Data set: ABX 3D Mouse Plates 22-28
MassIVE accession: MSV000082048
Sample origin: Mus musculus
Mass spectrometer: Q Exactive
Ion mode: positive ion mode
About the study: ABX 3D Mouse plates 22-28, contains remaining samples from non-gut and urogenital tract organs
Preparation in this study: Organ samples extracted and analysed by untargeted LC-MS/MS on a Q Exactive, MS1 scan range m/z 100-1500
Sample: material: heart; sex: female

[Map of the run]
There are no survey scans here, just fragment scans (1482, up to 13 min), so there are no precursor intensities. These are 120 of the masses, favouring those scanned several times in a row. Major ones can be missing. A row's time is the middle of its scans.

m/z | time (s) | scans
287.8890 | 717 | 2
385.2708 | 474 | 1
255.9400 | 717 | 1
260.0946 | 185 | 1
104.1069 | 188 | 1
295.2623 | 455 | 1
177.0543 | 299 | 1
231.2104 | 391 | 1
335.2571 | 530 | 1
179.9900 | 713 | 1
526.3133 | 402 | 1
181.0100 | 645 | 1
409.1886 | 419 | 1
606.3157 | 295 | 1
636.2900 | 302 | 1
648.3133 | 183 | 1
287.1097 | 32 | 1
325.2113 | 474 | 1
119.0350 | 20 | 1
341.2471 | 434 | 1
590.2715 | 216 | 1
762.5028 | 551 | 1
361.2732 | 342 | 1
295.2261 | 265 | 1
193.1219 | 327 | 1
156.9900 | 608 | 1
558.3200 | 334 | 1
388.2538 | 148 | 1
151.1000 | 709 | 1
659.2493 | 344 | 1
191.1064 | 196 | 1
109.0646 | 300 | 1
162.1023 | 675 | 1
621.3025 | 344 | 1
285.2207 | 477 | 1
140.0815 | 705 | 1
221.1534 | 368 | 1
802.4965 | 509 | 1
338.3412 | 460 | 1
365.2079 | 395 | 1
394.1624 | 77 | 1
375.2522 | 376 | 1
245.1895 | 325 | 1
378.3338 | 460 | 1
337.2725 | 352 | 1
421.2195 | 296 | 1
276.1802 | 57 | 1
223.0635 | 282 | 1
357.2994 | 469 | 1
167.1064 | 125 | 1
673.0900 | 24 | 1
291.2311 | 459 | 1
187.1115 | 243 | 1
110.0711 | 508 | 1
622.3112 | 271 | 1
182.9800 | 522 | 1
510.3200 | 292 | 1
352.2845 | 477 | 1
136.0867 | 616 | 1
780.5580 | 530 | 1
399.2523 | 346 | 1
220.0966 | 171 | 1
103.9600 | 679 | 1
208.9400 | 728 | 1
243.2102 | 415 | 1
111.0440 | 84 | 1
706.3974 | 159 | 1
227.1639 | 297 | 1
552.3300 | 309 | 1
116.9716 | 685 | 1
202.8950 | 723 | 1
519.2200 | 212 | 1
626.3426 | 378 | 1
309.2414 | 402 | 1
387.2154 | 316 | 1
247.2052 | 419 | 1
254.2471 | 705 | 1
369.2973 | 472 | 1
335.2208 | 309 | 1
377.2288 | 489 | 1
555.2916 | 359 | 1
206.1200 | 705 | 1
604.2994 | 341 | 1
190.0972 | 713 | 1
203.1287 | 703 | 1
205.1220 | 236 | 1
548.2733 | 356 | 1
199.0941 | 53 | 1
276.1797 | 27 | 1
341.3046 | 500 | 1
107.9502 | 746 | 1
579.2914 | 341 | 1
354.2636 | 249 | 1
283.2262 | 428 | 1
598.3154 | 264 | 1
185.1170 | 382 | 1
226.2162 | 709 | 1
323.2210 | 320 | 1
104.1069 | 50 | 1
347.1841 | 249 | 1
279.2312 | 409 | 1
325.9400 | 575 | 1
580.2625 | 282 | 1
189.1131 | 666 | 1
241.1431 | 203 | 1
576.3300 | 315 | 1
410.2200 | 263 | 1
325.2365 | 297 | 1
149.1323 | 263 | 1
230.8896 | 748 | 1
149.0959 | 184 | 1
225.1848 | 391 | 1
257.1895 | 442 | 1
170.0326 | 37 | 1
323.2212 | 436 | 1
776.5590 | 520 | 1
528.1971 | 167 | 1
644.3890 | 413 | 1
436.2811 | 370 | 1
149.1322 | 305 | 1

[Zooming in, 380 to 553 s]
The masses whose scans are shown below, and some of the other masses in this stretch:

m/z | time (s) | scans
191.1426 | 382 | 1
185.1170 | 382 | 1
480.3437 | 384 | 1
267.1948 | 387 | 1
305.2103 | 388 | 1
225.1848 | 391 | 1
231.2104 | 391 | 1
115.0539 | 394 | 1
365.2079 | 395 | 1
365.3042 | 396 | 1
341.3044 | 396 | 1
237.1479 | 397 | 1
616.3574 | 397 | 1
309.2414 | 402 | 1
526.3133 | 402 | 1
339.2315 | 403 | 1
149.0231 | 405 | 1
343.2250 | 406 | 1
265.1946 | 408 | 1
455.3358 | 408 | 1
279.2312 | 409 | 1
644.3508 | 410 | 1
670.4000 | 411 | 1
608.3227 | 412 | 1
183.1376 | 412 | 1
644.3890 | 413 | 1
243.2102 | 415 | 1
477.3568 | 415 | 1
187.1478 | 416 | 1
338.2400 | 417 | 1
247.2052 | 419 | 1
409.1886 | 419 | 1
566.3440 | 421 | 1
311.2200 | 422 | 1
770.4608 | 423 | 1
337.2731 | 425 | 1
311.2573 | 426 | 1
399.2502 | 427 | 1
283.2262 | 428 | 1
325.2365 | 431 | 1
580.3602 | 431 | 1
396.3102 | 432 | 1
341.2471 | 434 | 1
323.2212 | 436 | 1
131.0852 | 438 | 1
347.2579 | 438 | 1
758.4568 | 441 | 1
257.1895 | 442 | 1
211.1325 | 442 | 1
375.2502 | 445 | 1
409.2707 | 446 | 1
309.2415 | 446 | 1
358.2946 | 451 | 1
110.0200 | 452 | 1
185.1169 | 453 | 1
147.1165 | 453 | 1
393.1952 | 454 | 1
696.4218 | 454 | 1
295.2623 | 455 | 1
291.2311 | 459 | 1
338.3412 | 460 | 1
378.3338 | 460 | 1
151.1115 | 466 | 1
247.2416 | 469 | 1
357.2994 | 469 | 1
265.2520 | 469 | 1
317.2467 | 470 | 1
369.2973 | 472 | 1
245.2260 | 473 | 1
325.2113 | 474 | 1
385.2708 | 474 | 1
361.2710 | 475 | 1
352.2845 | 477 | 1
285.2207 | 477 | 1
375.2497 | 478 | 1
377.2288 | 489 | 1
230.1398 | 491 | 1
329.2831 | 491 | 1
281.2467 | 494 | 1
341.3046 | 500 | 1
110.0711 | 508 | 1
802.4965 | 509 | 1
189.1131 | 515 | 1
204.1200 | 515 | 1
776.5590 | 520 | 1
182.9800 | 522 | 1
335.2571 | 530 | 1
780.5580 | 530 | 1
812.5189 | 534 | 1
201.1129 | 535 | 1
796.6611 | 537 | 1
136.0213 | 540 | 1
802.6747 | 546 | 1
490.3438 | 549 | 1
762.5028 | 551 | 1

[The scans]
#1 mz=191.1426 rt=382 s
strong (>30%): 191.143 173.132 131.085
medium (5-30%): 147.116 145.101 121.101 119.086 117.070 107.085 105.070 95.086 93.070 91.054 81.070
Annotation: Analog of b-Caryophyllene oxide (C=C1CCC2OC2(C)CCC2C1CC2(C)C); mass difference -30.0470, -C2H6. So [M+H]+ of C13H18O. Treat the relationship as a lead only.
Assigned peaks:
191.143: C13H19O+ (precursor)
173.132: C13H17+ (H2O lost)
147.116: C11H15+ (C2H4O lost)
145.101: C11H13+ (C2H6O lost)
131.085: C10H11+ (C3H8O lost)
121.101: C9H13+ (C4H6O lost)
119.086: C9H11+ (C4H8O lost)
117.070: C9H9+ (C4H10O lost)
107.085: C8H11+ (C5H8O lost)
105.070: C8H9+ (C5H10O lost)
95.086: C7H11+ (C6H8O lost)
93.070: C7H9+ (C6H10O lost)
91.054: C7H7+ (C6H12O lost)
81.070: C6H9+ (C7H10O lost)

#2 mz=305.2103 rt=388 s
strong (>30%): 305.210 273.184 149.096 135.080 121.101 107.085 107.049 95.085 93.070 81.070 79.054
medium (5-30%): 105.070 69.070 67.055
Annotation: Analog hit: FA 18:3;O2 | [M+H-H2O]+ | delta +12.0000 | +C. That gives C19H29O3+. The scaffold is a hypothesis.
Assigned peaks:
305.210: C19H29O3+ (precursor)
149.096: C10H13O+ (C9H16O2 lost)
135.080: C9H11O+ (C10H18O2 lost)
121.101: C9H13+ (C10H16O3 lost)
107.085: C8H11+ (C11H18O3 lost)
107.049: C7H7O+ (C12H22O2 lost)
105.070: C8H9+
95.085: C7H11+
93.070: C7H9+
81.070: C6H9+
79.054: C6H7+
69.070: C5H9+
67.055: C5H7+

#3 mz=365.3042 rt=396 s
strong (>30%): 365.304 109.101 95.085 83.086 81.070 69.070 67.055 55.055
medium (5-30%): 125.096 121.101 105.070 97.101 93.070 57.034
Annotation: The ion is best explained as C23H41O3+.
Assigned peaks:
365.304: C23H41O3+ (precursor)
125.096: C8H13O+
121.101: C9H13+
109.101: C8H13+
105.070: C8H9+
97.101: C7H13+
95.085: C7H11+
93.070: C7H9+
83.086: C6H11+
81.070: C6H9+
69.070: C5H9+
67.055: C5H7+
57.034: C3H5O+
55.055: C4H7+

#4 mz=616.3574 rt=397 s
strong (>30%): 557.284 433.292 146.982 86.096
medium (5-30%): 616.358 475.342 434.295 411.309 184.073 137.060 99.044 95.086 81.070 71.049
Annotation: The ion is C29H56NNaO9P+. Class: Glycerophospholipids.
Assigned peaks:
616.358: C29H56NNaO9P+ (precursor)
557.284: C26H47NaO9P+ (C3H9N lost)
433.292: C24H42NaO5+ (C5H14NO4P lost)
146.982: C2H5NaO4P+
137.060: C8H9O2+
99.044: C5H7O2+
95.086: C7H11+
86.096: C5H12N+
81.070: C6H9+
71.049: C4H7O+

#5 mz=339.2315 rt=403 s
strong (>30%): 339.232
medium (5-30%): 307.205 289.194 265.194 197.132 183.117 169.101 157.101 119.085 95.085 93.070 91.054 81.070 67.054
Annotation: The ion is C23H31O2+.
Assigned peaks:
339.232: C23H31O2+ (precursor)
307.205: C22H27O+ (CH4O lost)
289.194: C22H25+
265.194: C20H25+ (C3H6O2 lost)
197.132: C15H17+ (C8H14O2 lost)
183.117: C14H15+ (C9H16O2 lost)
169.101: C13H13+ (C10H18O2 lost)
157.101: C12H13+ (C11H18O2 lost)
119.085: C9H11+
95.085: C7H11+
93.070: C7H9+
91.054: C7H7+
81.070: C6H9+
67.054: C5H7+

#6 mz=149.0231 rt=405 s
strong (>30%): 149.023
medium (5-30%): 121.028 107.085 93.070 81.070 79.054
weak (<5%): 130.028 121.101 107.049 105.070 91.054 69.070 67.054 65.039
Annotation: The ion is C8H5O3+. May be an in-source fragment.

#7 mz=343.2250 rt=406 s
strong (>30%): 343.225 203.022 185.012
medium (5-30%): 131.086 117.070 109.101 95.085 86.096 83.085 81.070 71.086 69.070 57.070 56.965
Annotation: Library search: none. Formula: undetermined. Fragments with one fitting formula: 131.086 C10H11+, 117.070 C9H9+, 109.101 C8H13+, 95.085 C7H11+, 86.096 C5H12N+, 83.085 C6H11+, 81.070 C6H9+, 71.086 C5H11+, 69.070 C5H9+, 57.070 C4H9+.

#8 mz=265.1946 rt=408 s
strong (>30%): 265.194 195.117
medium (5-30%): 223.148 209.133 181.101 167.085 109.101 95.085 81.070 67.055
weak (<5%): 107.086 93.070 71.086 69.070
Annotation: The ion is C20H25+.
Assigned peaks:
265.194: C20H25+ (precursor)
223.148: C17H19+ (C3H6 lost)
209.133: C16H17+ (C4H8 lost)
195.117: C15H15+ (C5H10 lost)
181.101: C14H13+ (C6H12 lost)
167.085: C13H11+ (C7H14 lost)
109.101: C8H13+ (C12H12 lost)
107.086: C8H11+ (C12H14 lost)
95.085: C7H11+ (C13H14 lost)
93.070: C7H9+ (C13H16 lost)
81.070: C6H9+ (C14H16 lost)
71.086: C5H11+ (C15H14 lost)
69.070: C5H9+ (C15H16 lost)
67.055: C5H7+ (C15H18 lost)

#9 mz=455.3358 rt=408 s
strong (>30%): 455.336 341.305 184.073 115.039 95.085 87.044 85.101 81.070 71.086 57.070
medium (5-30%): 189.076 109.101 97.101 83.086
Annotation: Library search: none. Formula: undetermined. Fragments with one fitting formula: 115.039 C5H7O3+, 109.101 C8H13+, 97.101 C7H13+, 95.085 C7H11+, 87.044 C4H7O2+, 85.101 C6H13+, 83.086 C6H11+, 81.070 C6H9+, 71.086 C5H11+, 57.070 C4H9+.

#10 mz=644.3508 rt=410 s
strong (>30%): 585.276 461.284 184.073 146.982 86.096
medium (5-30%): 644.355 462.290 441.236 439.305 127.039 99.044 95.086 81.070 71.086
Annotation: Tentatively the lipid PC 22:2;O2 (C30H56NO10P, [M+Na]+).
Assigned peaks:
644.355: C30H56NNaO10P+ (precursor)
441.236: C21H39NaO6P+
439.305: C25H43O6+
146.982: C2H5NaO4P+
127.039: C6H7O3+
99.044: C5H7O2+
95.086: C7H11+
86.096: C5H12N+
81.070: C6H9+
71.086: C5H11+

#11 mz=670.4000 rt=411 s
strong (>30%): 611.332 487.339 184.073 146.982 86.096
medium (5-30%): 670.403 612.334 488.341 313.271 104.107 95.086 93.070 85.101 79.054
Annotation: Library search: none. Formula: undetermined. Fragments with one fitting formula: 104.107 C5H14NO+, 95.086 C7H11+, 93.070 C7H9+, 86.096 C5H12N+, 85.101 C6H13+, 79.054 C6H7+.

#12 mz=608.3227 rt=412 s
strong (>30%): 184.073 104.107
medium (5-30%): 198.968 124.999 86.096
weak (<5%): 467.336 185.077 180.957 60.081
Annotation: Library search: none. Formula: undetermined. Fragments with one fitting formula: 104.107 C5H14NO+, 86.096 C5H12N+. Often a marker: 104.107 (choline); isomers are possible.

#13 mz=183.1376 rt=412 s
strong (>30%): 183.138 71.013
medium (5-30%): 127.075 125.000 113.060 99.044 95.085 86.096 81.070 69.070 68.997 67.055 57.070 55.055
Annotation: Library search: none. Formula: undetermined. Neutral losses: C4H8 to 127.075. Fragments with one fitting formula: 127.075 C7H11O2+, 113.060 C6H9O2+, 99.044 C5H7O2+, 95.085 C7H11+, 81.070 C6H9+, 71.013 C3H3O2+, 69.070 C5H9+, 67.055 C5H7+, 57.070 C4H9+, 55.055 C4H7+.

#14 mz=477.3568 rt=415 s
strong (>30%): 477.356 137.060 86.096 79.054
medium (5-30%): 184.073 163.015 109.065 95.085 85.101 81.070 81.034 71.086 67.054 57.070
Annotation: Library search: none. Formula: undetermined. Fragments with one fitting formula: 109.065 C7H9O+, 95.085 C7H11+, 86.096 C5H12N+, 85.101 C6H13+, 81.070 C6H9+, 81.034 C5H5O+, 79.054 C6H7+, 71.086 C5H11+, 67.054 C5H7+, 57.070 C4H9+.

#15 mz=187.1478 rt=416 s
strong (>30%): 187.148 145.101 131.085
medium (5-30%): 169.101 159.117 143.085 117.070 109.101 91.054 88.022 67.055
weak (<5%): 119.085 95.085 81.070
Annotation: The ion is C14H19+.
Assigned peaks:
187.148: C14H19+ (precursor)
159.117: C12H15+ (C2H4 lost)
145.101: C11H13+ (C3H6 lost)
143.085: C11H11+ (C3H8 lost)
131.085: C10H11+ (C4H8 lost)
119.085: C9H11+ (C5H8 lost)
117.070: C9H9+ (C5H10 lost)
109.101: C8H13+ (C6H6 lost)
95.085: C7H11+ (C7H8 lost)
91.054: C7H7+ (C7H12 lost)
81.070: C6H9+ (C8H10 lost)
67.055: C5H7+ (C9H12 lost)

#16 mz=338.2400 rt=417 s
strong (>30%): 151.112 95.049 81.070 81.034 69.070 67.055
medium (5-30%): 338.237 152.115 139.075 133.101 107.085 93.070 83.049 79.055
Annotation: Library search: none. Formula: undetermined. Fragments with one fitting formula: 133.101 C10H13+, 107.085 C8H11+, 95.049 C6H7O+, 93.070 C7H9+, 83.049 C5H7O+, 81.070 C6H9+, 81.034 C5H5O+, 79.055 C6H7+, 69.070 C5H9+, 67.055 C5H7+.

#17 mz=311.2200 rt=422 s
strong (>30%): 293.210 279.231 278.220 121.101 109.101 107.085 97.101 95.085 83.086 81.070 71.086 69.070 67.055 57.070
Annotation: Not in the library, but it fragments like FA 18:2;O offset by +13.9793 = +O -H2. Likely C18H30O4, observed as [M+H]+. The formula is firmer than the structure.
Assigned peaks:
293.210: C18H29O3+ (H2O lost)
121.101: C9H13+ (C9H18O4 lost)
109.101: C8H13+
107.085: C8H11+
97.101: C7H13+
95.085: C7H11+
83.086: C6H11+
81.070: C6H9+
71.086: C5H11+
69.070: C5H9+
67.055: C5H7+
57.070: C4H9+

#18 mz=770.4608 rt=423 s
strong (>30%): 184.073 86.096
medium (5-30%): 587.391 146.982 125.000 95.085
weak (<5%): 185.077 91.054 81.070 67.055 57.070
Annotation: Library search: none. Formula: undetermined. Fragments with one fitting formula: 95.085 C7H11+, 86.096 C5H12N+.

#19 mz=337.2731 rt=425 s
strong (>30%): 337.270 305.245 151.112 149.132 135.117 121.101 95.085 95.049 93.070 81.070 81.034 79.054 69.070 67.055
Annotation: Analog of FA 18:3;O; mass difference +42.0470, +C3H6. Likely C21H36O3, observed as [M+H]+. Reads as C3H6 more (longer chain). Treat the relationship as a lead only.
Assigned peaks:
337.270: C21H37O3+ (precursor)
151.112: C10H15O+ (C11H22O2 lost)
149.132: C11H17+ (C10H20O3 lost)
135.117: C10H15+
121.101: C9H13+
95.085: C7H11+
95.049: C6H7O+
93.070: C7H9+
81.070: C6H9+
81.034: C5H5O+
79.054: C6H7+
69.070: C5H9+
67.055: C5H7+

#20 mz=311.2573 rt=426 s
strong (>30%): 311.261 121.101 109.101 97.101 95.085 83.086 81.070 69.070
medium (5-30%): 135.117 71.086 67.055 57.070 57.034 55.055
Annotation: MG 16:1, C19H36O4, [M+H-H2O]+ (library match). Double-bond position and branching are not determined. Compound class: monoacylglycerol.
Assigned peaks:
311.261: C19H35O3+ (precursor)
135.117: C10H15+ (C9H20O3 lost)
121.101: C9H13+ (C10H22O3 lost)
109.101: C8H13+
97.101: C7H13+
95.085: C7H11+
83.086: C6H11+
81.070: C6H9+
71.086: C5H11+
69.070: C5H9+
67.055: C5H7+
57.070: C4H9+
57.034: C3H5O+
55.055: C4H7+

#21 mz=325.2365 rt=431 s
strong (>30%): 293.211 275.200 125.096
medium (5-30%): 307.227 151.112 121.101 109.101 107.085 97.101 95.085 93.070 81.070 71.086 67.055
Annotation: C19H33O4+; most likely C19H32O4 as [M+H]+. No structure assigned. Class: Fatty Acyls.
Assigned peaks:
307.227: C19H31O3+ (H2O lost)
293.211: C18H29O3+ (CH4O lost)
275.200: C18H27O2+
151.112: C10H15O+ (C9H18O3 lost)
125.096: C8H13O+
121.101: C9H13+
109.101: C8H13+
107.085: C8H11+
97.101: C7H13+
95.085: C7H11+
93.070: C7H9+
81.070: C6H9+
71.086: C5H11+
67.055: C5H7+

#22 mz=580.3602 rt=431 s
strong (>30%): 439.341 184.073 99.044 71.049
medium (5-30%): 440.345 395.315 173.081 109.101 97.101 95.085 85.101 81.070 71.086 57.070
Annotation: The ion is C28H55NO9P+. Class: Glycerophospholipids.
Assigned peaks:
439.341: C26H47O5+ (C2H8NO4P lost)
395.315: C24H43O4+ (C4H12NO5P lost)
184.073: C5H15NO4P+
173.081: C8H13O4+
109.101: C8H13+
99.044: C5H7O2+
97.101: C7H13+
95.085: C7H11+
85.101: C6H13+
81.070: C6H9+
71.086: C5H11+
71.049: C4H7O+
57.070: C4H9+

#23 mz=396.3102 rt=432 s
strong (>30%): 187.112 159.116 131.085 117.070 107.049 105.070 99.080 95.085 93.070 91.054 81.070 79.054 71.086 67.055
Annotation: Level 4: C23H42NO4+.
Assigned peaks:
187.112: C13H15O+
159.116: C12H15+
131.085: C10H11+
117.070: C9H9+
107.049: C7H7O+
105.070: C8H9+
99.080: C6H11O+
95.085: C7H11+
93.070: C7H9+
91.054: C7H7+
81.070: C6H9+
79.054: C6H7+
71.086: C5H11+
67.055: C5H7+

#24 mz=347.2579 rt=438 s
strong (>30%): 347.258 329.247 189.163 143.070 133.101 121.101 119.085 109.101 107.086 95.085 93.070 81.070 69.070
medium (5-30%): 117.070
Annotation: The ion is best explained as C22H35O3+.
Assigned peaks:
347.258: C22H35O3+ (precursor)
329.247: C22H33O2+ (H2O lost)
189.163: C14H21+ (C8H14O3 lost)
143.070: C7H11O3+
133.101: C10H13+
121.101: C9H13+
119.085: C9H11+
117.070: C9H9+
109.101: C8H13+
107.086: C8H11+
95.085: C7H11+
93.070: C7H9+
81.070: C6H9+
69.070: C5H9+

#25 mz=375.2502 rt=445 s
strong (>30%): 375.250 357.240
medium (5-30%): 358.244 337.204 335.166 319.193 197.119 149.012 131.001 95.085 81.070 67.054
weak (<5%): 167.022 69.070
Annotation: C21H36NaO4+; most likely C21H36O4 as [M+Na]+. No structure assigned.
Assigned peaks:
375.250: C21H36NaO4+ (precursor)
357.240: C21H34NaO3+ (H2O lost)
95.085: C7H11+
81.070: C6H9+
69.070: C5H9+
67.054: C5H7+

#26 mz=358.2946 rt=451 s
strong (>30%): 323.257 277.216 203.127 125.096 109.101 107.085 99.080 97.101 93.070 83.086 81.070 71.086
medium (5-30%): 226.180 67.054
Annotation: The ion is C20H40NO4+.
Assigned peaks:
323.257: C20H35O3+ (H2O + NH3 lost)
277.216: C18H29O2+
226.180: C13H24NO2+ (C7H16O2 lost)
203.127: C10H19O4+ (C10H21N lost)
125.096: C8H13O+
109.101: C8H13+
107.085: C8H11+
99.080: C6H11O+
97.101: C7H13+
93.070: C7H9+
83.086: C6H11+
81.070: C6H9+
71.086: C5H11+
67.054: C5H7+

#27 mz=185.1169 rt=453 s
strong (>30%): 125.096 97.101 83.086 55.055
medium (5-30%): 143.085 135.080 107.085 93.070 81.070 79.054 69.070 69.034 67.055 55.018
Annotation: The ion is C10H17O3+.
Assigned peaks:
135.080: C9H11O+
125.096: C8H13O+ (C2H4O2 lost)
107.085: C8H11+ (C2H6O3 lost)
97.101: C7H13+ (C3H4O3 lost)
93.070: C7H9+ (C3H8O3 lost)
83.086: C6H11+ (C4H6O3 lost)
81.070: C6H9+ (C4H8O3 lost)
79.054: C6H7+ (C4H10O3 lost)
69.070: C5H9+ (C5H8O3 lost)
69.034: C4H5O+ (C6H12O2 lost)
67.055: C5H7+ (C5H10O3 lost)
55.055: C4H7+ (C6H10O3 lost)
55.018: C3H3O+ (C7H14O2 lost)

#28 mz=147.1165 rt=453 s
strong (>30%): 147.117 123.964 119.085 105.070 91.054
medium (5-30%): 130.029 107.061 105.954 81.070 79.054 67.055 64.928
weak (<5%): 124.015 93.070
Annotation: The ion is C11H15+.
Assigned peaks:
147.117: C11H15+ (precursor)
119.085: C9H11+ (C2H4 lost)
105.070: C8H9+ (C3H6 lost)
91.054: C7H7+ (C4H8 lost)
81.070: C6H9+ (C5H6 lost)
79.054: C6H7+ (C5H8 lost)
67.055: C5H7+ (C6H8 lost)

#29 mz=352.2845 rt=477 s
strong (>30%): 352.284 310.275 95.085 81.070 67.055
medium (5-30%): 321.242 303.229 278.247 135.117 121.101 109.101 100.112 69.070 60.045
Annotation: The ion is C21H38NO3+.
Assigned peaks:
352.284: C21H38NO3+ (precursor)
321.242: C20H33O3+ (CH5N lost)
278.247: C18H32NO+ (C3H6O2 lost)
135.117: C10H15+
121.101: C9H13+
109.101: C8H13+
100.112: C6H14N+
95.085: C7H11+
81.070: C6H9+
69.070: C5H9+
67.055: C5H7+
60.045: C2H6NO+

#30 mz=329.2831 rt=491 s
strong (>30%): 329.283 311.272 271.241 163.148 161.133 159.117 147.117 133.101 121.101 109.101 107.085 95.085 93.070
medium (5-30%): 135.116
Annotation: The ion is C23H37O+.
Assigned peaks:
329.283: C23H37O+ (precursor)
311.272: C23H35+ (H2O lost)
271.241: C20H31+ (C3H6O lost)
163.148: C12H19+ (C11H18O lost)
161.133: C12H17+ (C11H20O lost)
159.117: C12H15+ (C11H22O lost)
147.117: C11H15+ (C12H22O lost)
135.116: C10H15+ (C13H22O lost)
133.101: C10H13+ (C13H24O lost)
121.101: C9H13+
109.101: C8H13+
107.085: C8H11+
95.085: C7H11+
93.070: C7H9+

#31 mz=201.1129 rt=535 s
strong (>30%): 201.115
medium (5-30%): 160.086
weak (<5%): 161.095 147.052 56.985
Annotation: The ion is C11H13N4+.
Assigned peaks:
201.115: C11H13N4+ (precursor)
161.095: C9H11N3+•
160.086: C9H10N3+ (C2H3N lost)

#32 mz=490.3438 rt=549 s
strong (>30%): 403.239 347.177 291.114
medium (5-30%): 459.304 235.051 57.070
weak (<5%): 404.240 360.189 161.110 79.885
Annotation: The ion is C29H49NO3P+. This ion alone may not settle the call.
Assigned peaks:
403.239: C24H36O3P+ (C5H13N lost)
347.177: C20H28O3P+ (C9H21N lost)
291.114: C16H20O3P+ (C13H29N lost)
235.051: C12H12O3P+
57.070: C4H9+

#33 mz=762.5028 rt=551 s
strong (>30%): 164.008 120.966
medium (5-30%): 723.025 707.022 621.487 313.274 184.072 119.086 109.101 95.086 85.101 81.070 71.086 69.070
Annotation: The ion is C41H74NNaO8P+. Class: Glycerophospholipids.
Assigned peaks:
313.274: C19H37O3+
164.008: C2H8NNaO4P+
119.086: C9H11+
109.101: C8H13+
95.086: C7H11+
85.101: C6H13+
81.070: C6H9+
71.086: C5H11+
69.070: C5H9+

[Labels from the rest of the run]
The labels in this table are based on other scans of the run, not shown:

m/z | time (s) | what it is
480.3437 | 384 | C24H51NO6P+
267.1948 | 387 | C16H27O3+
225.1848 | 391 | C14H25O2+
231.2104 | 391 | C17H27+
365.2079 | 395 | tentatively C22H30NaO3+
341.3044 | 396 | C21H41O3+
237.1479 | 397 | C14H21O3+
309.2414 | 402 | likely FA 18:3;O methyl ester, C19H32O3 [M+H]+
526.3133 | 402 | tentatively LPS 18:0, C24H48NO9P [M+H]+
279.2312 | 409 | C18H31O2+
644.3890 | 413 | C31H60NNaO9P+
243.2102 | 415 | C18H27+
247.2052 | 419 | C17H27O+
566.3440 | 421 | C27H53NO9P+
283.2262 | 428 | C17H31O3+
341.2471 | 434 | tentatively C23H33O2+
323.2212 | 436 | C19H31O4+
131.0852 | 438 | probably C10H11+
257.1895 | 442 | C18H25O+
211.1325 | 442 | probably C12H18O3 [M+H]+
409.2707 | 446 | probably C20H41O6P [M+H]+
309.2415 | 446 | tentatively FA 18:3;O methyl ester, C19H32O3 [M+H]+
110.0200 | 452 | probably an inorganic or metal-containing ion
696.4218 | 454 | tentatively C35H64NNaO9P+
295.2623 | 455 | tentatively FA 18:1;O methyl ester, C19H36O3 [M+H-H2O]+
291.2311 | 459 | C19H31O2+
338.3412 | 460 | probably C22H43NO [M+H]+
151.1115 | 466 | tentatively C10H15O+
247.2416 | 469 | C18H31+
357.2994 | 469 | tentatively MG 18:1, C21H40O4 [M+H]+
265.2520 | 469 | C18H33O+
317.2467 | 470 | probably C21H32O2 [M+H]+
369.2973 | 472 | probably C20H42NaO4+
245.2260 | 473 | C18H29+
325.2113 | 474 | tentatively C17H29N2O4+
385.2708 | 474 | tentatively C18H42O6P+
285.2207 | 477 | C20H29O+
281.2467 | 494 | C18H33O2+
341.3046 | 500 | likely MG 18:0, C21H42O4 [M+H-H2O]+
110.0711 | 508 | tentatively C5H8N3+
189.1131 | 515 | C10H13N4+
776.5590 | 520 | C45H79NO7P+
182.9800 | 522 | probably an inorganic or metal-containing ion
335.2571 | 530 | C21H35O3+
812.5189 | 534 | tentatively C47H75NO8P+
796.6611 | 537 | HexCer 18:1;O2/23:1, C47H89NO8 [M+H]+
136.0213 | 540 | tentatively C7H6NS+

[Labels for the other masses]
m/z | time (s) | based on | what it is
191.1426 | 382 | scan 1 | probably C13H18O [M+H]+
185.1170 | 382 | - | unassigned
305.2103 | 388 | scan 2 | C19H29O3+
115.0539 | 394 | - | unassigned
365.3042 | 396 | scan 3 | C23H41O3+
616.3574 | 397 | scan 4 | C29H56NNaO9P+
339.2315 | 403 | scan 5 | C23H31O2+
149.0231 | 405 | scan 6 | probably C8H5O3+
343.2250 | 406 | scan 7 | unassigned
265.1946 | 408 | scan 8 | C20H25+
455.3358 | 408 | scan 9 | unassigned
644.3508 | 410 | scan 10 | tentatively PC 22:2;O2, C30H56NO10P [M+Na]+
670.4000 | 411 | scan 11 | unassigned
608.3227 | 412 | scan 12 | unassigned
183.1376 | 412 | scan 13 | unassigned
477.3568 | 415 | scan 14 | unassigned
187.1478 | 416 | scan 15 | C14H19+
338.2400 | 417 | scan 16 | unassigned
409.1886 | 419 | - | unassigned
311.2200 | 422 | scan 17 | probably C18H30O4 [M+H]+
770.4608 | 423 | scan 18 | unassigned
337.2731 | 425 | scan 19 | probably C21H36O3 [M+H]+
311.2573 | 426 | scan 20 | putatively MG 16:1, C19H36O4 [M+H-H2O]+
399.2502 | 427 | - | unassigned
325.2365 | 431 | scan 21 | probably C19H32O4 [M+H]+
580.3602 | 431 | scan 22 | C28H55NO9P+
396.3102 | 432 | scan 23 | C23H42NO4+
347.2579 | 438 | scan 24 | C22H35O3+
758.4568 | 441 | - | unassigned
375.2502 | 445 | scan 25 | probably C21H36O4 [M+Na]+
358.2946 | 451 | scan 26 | C20H40NO4+
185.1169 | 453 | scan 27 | C10H17O3+
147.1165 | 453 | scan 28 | C11H15+
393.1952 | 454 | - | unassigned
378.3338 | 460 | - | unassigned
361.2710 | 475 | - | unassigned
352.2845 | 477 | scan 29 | C21H38NO3+
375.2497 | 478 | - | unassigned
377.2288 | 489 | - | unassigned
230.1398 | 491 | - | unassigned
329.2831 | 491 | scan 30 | C23H37O+
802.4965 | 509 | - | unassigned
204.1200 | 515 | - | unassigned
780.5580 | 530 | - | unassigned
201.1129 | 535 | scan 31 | C11H13N4+
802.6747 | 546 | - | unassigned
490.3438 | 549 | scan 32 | probably C29H49NO3P+
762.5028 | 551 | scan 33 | C41H74NNaO8P+